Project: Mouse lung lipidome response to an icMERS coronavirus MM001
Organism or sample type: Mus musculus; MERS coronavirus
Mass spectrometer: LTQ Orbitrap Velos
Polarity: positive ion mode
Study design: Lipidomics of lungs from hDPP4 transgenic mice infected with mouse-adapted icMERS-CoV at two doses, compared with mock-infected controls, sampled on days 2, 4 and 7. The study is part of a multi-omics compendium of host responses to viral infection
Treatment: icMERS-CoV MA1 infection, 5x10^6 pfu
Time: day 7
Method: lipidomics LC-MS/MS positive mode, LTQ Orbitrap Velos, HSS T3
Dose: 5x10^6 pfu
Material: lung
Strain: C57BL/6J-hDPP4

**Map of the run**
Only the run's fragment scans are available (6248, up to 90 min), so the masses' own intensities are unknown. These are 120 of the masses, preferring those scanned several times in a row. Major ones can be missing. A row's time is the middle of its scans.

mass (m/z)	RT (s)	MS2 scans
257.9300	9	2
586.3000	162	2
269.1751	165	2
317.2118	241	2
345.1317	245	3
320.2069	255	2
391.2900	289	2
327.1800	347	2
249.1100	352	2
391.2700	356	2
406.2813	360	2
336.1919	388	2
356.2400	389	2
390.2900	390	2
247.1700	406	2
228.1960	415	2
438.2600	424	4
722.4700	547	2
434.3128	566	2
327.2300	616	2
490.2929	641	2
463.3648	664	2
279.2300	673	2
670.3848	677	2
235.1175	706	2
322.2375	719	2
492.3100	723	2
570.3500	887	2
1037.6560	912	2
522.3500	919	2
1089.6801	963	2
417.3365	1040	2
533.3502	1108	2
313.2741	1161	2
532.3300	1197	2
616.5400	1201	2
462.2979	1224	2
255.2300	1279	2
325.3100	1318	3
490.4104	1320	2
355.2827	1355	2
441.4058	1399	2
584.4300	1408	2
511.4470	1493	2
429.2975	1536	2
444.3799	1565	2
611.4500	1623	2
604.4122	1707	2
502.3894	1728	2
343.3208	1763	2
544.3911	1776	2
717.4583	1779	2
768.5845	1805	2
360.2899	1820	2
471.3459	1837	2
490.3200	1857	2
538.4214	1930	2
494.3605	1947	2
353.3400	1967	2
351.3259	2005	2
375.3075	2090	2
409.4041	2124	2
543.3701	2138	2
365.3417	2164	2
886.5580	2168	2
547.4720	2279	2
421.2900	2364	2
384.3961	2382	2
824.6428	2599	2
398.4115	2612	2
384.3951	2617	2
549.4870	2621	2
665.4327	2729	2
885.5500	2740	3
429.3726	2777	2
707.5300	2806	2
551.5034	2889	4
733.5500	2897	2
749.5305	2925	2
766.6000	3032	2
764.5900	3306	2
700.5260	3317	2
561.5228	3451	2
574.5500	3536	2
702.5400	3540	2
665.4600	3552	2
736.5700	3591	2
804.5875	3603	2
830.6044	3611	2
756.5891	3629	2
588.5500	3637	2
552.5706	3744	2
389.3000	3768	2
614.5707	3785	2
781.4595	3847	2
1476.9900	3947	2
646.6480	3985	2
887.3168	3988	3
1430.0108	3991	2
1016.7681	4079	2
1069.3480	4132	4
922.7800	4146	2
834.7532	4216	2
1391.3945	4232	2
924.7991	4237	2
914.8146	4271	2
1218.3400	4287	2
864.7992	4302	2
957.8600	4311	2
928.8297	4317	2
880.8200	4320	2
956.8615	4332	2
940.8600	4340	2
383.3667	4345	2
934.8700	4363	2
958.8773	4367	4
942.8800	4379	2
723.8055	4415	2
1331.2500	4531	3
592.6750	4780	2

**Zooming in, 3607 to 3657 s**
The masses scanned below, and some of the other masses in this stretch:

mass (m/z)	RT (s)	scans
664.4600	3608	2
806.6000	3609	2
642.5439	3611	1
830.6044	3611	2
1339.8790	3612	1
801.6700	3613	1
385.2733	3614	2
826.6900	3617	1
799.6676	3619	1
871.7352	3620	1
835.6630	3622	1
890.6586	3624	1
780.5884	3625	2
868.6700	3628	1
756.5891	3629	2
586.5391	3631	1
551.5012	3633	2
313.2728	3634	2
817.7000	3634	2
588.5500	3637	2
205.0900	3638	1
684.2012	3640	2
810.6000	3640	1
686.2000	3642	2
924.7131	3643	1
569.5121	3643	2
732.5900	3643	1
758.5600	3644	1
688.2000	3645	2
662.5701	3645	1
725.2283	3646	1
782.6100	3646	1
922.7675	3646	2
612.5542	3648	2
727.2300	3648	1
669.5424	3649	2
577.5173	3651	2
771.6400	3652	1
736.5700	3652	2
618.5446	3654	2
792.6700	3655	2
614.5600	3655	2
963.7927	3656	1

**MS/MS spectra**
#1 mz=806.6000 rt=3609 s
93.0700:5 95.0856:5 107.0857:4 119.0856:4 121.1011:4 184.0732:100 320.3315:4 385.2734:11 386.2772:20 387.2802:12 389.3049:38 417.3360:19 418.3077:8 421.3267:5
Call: Tentative composition C47H85NO7P+.
Peak formulas, by exact mass:
  93.0700 = C7H9+
  95.0856 = C7H11+
  184.0732 = C5H15NO4P+
  320.3315 = C22H42N+
  389.3049 = C25H41O3+
  417.3360 = C27H45O3+

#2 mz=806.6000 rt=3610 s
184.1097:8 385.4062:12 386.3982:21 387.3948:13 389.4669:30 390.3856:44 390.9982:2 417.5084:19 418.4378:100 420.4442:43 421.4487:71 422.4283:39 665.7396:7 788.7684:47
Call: Tentative composition C47H83NO7P+. The selected precursor is its M+2 isotope peak.

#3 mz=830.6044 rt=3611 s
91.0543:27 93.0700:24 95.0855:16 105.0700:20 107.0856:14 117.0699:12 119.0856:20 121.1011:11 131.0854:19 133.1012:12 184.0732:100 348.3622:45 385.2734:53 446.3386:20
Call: The ion is C49H85NO7P+. Likely class: Glycerophospholipids.
Peak formulas, by exact mass:
  91.0543 = C7H7+
  93.0700 = C7H9+
  95.0855 = C7H11+
  105.0700 = C8H9+
  107.0856 = C8H11+
  117.0699 = C9H9+
  119.0856 = C9H11+
  121.1011 = C9H13+
  131.0854 = C10H11+
  133.1012 = C10H13+
  184.0732 = C5H15NO4P+
  348.3622 = C24H46N+
  446.3386 = C24H49NO4P+

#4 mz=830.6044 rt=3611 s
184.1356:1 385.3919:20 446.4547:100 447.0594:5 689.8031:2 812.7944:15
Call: The ion is C49H85NO7P+. A better scan would help confirm this. Some main peaks are unassigned, so the spectrum may be mixed.

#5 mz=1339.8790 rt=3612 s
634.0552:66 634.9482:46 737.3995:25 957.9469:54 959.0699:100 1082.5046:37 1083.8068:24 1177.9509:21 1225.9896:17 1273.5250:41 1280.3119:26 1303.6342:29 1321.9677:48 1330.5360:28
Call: Tentative composition C68H127N2O23+. This ion alone may not settle the call. Some main peaks are unassigned, so the spectrum may be mixed.

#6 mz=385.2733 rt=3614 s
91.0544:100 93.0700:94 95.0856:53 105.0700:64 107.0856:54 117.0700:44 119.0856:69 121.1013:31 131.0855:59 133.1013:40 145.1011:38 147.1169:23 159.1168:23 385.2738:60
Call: The ion is C25H37O3+.
Peak formulas, by exact mass:
  91.0544 = C7H7+
  93.0700 = C7H9+
  95.0856 = C7H11+
  105.0700 = C8H9+
  107.0856 = C8H11+
  117.0700 = C9H9+
  119.0856 = C9H11+
  121.1013 = C9H13+
  131.0855 = C10H11+
  133.1013 = C10H13+
  145.1011 = C11H13+
  147.1169 = C11H15+
  159.1168 = C12H15+
  385.2738 = precursor

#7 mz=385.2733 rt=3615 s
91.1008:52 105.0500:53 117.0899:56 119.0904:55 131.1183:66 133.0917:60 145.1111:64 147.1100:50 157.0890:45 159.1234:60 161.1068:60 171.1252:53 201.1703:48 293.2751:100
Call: The ion is C25H37O3+. A better scan would help confirm this. Some main peaks are unassigned, so the spectrum may be mixed.

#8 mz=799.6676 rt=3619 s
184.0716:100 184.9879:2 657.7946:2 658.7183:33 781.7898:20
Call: SM 41:2;O2, C46H91N2O6P, [M+H]+; sphingomyelin by its class-specific fragments.

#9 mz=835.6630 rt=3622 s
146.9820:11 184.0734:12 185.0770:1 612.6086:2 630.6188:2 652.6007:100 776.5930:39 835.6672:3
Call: Likely formula C47H93N2O6P ([M+Na]+, ion C47H93N2NaO6P+). Likely class: Sphingolipids.
Peak formulas, by exact mass:
  146.9820 = C2H5NaO4P+
  776.5930 = C44H84NNaO6P+ loss of C3H9N
  835.6672 = precursor

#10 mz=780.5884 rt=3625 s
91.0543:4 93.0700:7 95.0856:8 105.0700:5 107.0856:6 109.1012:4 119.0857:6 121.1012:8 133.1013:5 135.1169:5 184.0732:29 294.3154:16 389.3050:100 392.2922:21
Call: The ion is C45H83NO7P+. Likely class: Glycerophospholipids.
Peak formulas, by exact mass:
  91.0543 = C7H7+
  93.0700 = C7H9+
  95.0856 = C7H11+
  105.0700 = C8H9+
  107.0856 = C8H11+
  109.1012 = C8H13+
  119.0857 = C9H11+
  121.1012 = C9H13+
  133.1013 = C10H13+
  135.1169 = C10H15+
  184.0732 = C5H15NO4P+
  294.3154 = C20H40N+
  389.3050 = C25H41O3+

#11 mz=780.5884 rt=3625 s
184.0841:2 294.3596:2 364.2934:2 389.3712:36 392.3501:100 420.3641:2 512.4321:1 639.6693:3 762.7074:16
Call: A weak lead: PE 40:3, C45H84NO8P, [M+H-H2O]+.
Peak formulas, by exact mass:
  392.3501 = C25H46NO2+

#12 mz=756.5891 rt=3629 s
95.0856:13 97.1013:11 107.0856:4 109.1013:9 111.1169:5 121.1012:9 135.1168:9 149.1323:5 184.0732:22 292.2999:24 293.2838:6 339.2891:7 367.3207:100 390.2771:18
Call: The ion is C43H83NO7P+. Likely class: Glycerophospholipids.
Peak formulas, by exact mass:
  95.0856 = C7H11+
  97.1013 = C7H13+
  109.1013 = C8H13+
  111.1169 = C8H15+
  121.1012 = C9H13+
  135.1168 = C10H15+
  149.1323 = C11H17+
  184.0732 = C5H15NO4P+
  292.2999 = C20H38N+
  293.2838 = C20H37O+
  339.2891 = C21H39O3+
  367.3207 = C23H43O3+

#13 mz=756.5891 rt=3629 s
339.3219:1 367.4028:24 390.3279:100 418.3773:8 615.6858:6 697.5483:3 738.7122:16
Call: The ion is C43H83NO7P+. Likely class: Glycerophospholipids. A better scan would help confirm this.

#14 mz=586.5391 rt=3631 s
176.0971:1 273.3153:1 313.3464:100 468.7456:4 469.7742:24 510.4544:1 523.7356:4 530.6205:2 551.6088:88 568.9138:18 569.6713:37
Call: Tentative composition C35H72NO5+.

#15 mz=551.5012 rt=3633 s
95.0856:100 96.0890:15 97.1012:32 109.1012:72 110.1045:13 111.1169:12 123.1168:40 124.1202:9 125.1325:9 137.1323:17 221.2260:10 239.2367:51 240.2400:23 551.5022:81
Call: The ion is C35H67O4+. Likely class: Glycerolipids.
Peak formulas, by exact mass:
  95.0856 = C7H11+
  97.1012 = C7H13+
  109.1012 = C8H13+
  111.1169 = C8H15+
  123.1168 = C9H15+
  125.1325 = C9H17+
  137.1323 = C10H17+
  221.2260 = C16H29+
  239.2367 = C16H31O+
  551.5022 = precursor

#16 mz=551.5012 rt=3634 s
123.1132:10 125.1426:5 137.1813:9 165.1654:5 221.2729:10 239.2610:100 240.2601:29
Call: The ion is C35H67O4+. A better scan would help confirm this.

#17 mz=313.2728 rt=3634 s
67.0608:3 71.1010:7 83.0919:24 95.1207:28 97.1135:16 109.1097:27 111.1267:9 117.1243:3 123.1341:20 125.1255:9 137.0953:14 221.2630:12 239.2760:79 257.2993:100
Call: The ion is C19H37O3+. A better scan would help confirm this. Some main peaks are unassigned, so the spectrum may be mixed.

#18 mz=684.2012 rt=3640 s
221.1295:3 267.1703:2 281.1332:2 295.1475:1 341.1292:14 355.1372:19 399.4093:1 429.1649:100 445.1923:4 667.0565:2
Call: Likely siloxane background ion. A better scan would help confirm this.

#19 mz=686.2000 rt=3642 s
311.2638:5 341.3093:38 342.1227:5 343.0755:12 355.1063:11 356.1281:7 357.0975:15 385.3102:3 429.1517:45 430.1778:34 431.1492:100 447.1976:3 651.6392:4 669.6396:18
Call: Likely siloxane background ion. A better scan would help confirm this.

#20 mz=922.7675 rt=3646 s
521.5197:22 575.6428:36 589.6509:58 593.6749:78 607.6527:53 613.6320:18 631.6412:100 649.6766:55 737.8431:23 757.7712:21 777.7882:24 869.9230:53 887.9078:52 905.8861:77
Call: The ion is C55H104NO9+. A better scan would help confirm this.

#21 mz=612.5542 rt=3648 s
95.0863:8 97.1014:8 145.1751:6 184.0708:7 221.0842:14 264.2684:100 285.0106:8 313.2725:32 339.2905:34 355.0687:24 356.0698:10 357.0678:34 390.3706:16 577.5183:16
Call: The ion is C37H74NO5+. Likely class: Glycerolipids.
Peak formulas, by exact mass:
  95.0863 = C7H11+
  97.1014 = C7H13+
  264.2684 = C18H34N+
  313.2725 = C19H37O3+
  339.2905 = C21H39O3+
  577.5183 = C37H69O4+ loss of H2O + NH3

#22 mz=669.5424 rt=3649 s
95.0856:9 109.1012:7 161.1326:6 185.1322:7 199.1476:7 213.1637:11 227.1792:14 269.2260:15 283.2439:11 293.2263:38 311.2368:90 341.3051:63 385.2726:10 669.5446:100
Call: DG 18:0_22:6, C43H72O5, [M+H]+ (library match). Double-bond positions are not determined. Class: diacylglycerol.
Peak formulas, by exact mass:
  95.0856 = C7H11+
  109.1012 = C8H13+
  161.1326 = C12H17+
  185.1322 = C14H17+
  199.1476 = C15H19+
  213.1637 = C16H21+
  227.1792 = C17H23+
  269.2260 = C20H29+
  283.2439 = C21H31+
  293.2263 = C22H29+
  311.2368 = C22H31O+
  341.3051 = C21H41O3+
  385.2726 = C25H37O3+
  669.5446 = precursor

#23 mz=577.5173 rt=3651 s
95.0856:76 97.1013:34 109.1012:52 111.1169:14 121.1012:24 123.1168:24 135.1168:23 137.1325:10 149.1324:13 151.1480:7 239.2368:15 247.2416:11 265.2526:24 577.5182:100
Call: The ion is C37H69O4+. Likely class: Glycerolipids.
Peak formulas, by exact mass:
  95.0856 = C7H11+
  97.1013 = C7H13+
  109.1012 = C8H13+
  111.1169 = C8H15+
  121.1012 = C9H13+
  123.1168 = C9H15+
  135.1168 = C10H15+
  137.1325 = C10H17+
  149.1324 = C11H17+
  151.1480 = C11H19+
  239.2368 = C16H31O+
  247.2416 = C18H31+
  265.2526 = C18H33O+
  577.5182 = precursor

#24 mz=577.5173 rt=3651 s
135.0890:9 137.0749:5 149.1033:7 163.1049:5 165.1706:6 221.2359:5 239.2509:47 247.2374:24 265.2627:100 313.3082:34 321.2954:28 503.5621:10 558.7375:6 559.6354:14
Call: The ion is C37H69O4+. A better scan would help confirm this.

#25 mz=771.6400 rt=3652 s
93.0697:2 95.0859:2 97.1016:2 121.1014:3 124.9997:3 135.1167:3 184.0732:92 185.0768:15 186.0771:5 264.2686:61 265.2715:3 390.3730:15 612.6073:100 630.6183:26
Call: The ion is C44H88N2O6P+. Likely class: Organic phosphoric acids and derivatives.
Peak formulas, by exact mass:
  184.0732 = C5H15NO4P+
  264.2686 = C18H34N+
  390.3730 = C26H48NO+
  612.6073 = C42H78NO+
  630.6183 = C42H80NO2+

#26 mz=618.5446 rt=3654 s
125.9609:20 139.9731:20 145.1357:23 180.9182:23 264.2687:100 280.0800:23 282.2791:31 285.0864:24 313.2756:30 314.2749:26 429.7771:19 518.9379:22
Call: Tentative composition C39H72NO4+.

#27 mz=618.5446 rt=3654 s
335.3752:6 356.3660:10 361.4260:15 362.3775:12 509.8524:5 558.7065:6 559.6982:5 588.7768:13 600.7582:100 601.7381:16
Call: Tentative composition C39H72NO4+. A better scan would help confirm this.

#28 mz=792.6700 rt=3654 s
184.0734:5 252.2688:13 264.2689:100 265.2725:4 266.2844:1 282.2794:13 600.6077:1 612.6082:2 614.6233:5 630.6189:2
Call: Probably HexCer 42:2;O2, C48H91NO8, as [M+H-H2O]+.
Peak formulas, by exact mass:
  252.2688 = C17H34N+
  264.2689 = C18H34N+
  282.2794 = C18H36NO+
  614.6233 = C42H80NO+

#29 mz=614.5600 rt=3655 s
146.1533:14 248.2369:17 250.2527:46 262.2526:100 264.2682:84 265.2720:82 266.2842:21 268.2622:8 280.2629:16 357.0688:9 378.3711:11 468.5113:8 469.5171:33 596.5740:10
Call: Fragments with one fitting formula: 146.1533 C8H20NO+.

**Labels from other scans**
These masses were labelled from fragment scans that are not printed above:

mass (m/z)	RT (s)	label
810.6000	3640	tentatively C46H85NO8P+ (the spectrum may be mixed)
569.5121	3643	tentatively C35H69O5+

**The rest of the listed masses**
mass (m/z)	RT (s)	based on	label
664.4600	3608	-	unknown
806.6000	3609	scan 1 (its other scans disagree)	tentatively C47H85NO7P+
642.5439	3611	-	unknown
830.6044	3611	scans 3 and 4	C49H85NO7P+
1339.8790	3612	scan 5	tentatively C68H127N2O23+ (the spectrum may be mixed)
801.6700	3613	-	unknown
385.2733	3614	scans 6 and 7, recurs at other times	C25H37O3+ (perhaps background, or a peak's tail)
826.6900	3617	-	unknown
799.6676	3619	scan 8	SM 41:2;O2, C46H91N2O6P [M+H]+
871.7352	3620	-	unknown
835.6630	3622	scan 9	probably C47H93N2O6P [M+Na]+
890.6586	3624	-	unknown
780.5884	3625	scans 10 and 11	tentatively PE 40:3, C45H84NO8P [M+H-H2O]+
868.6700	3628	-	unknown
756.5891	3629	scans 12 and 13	C43H83NO7P+
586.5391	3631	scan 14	tentatively C35H72NO5+
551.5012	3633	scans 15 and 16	C35H67O4+
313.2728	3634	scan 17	probably C19H37O3+ (the spectrum may be mixed)
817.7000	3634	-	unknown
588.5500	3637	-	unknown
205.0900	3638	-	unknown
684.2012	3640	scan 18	probably a siloxane background ion
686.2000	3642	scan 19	probably a siloxane background ion
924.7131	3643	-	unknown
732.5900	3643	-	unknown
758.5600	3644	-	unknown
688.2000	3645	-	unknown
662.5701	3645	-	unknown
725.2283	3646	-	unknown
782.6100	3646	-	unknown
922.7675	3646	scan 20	probably C55H104NO9+
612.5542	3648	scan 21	C37H74NO5+
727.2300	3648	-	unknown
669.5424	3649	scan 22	putatively DG 18:0_22:6, C43H72O5 [M+H]+
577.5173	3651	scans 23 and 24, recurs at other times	C37H69O4+ (perhaps background, or a peak's tail)
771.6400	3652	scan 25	C44H88N2O6P+
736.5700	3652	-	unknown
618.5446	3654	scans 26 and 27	tentatively C39H72NO4+
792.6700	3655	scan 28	likely HexCer 42:2;O2, C48H91NO8 [M+H-H2O]+
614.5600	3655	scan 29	unknown
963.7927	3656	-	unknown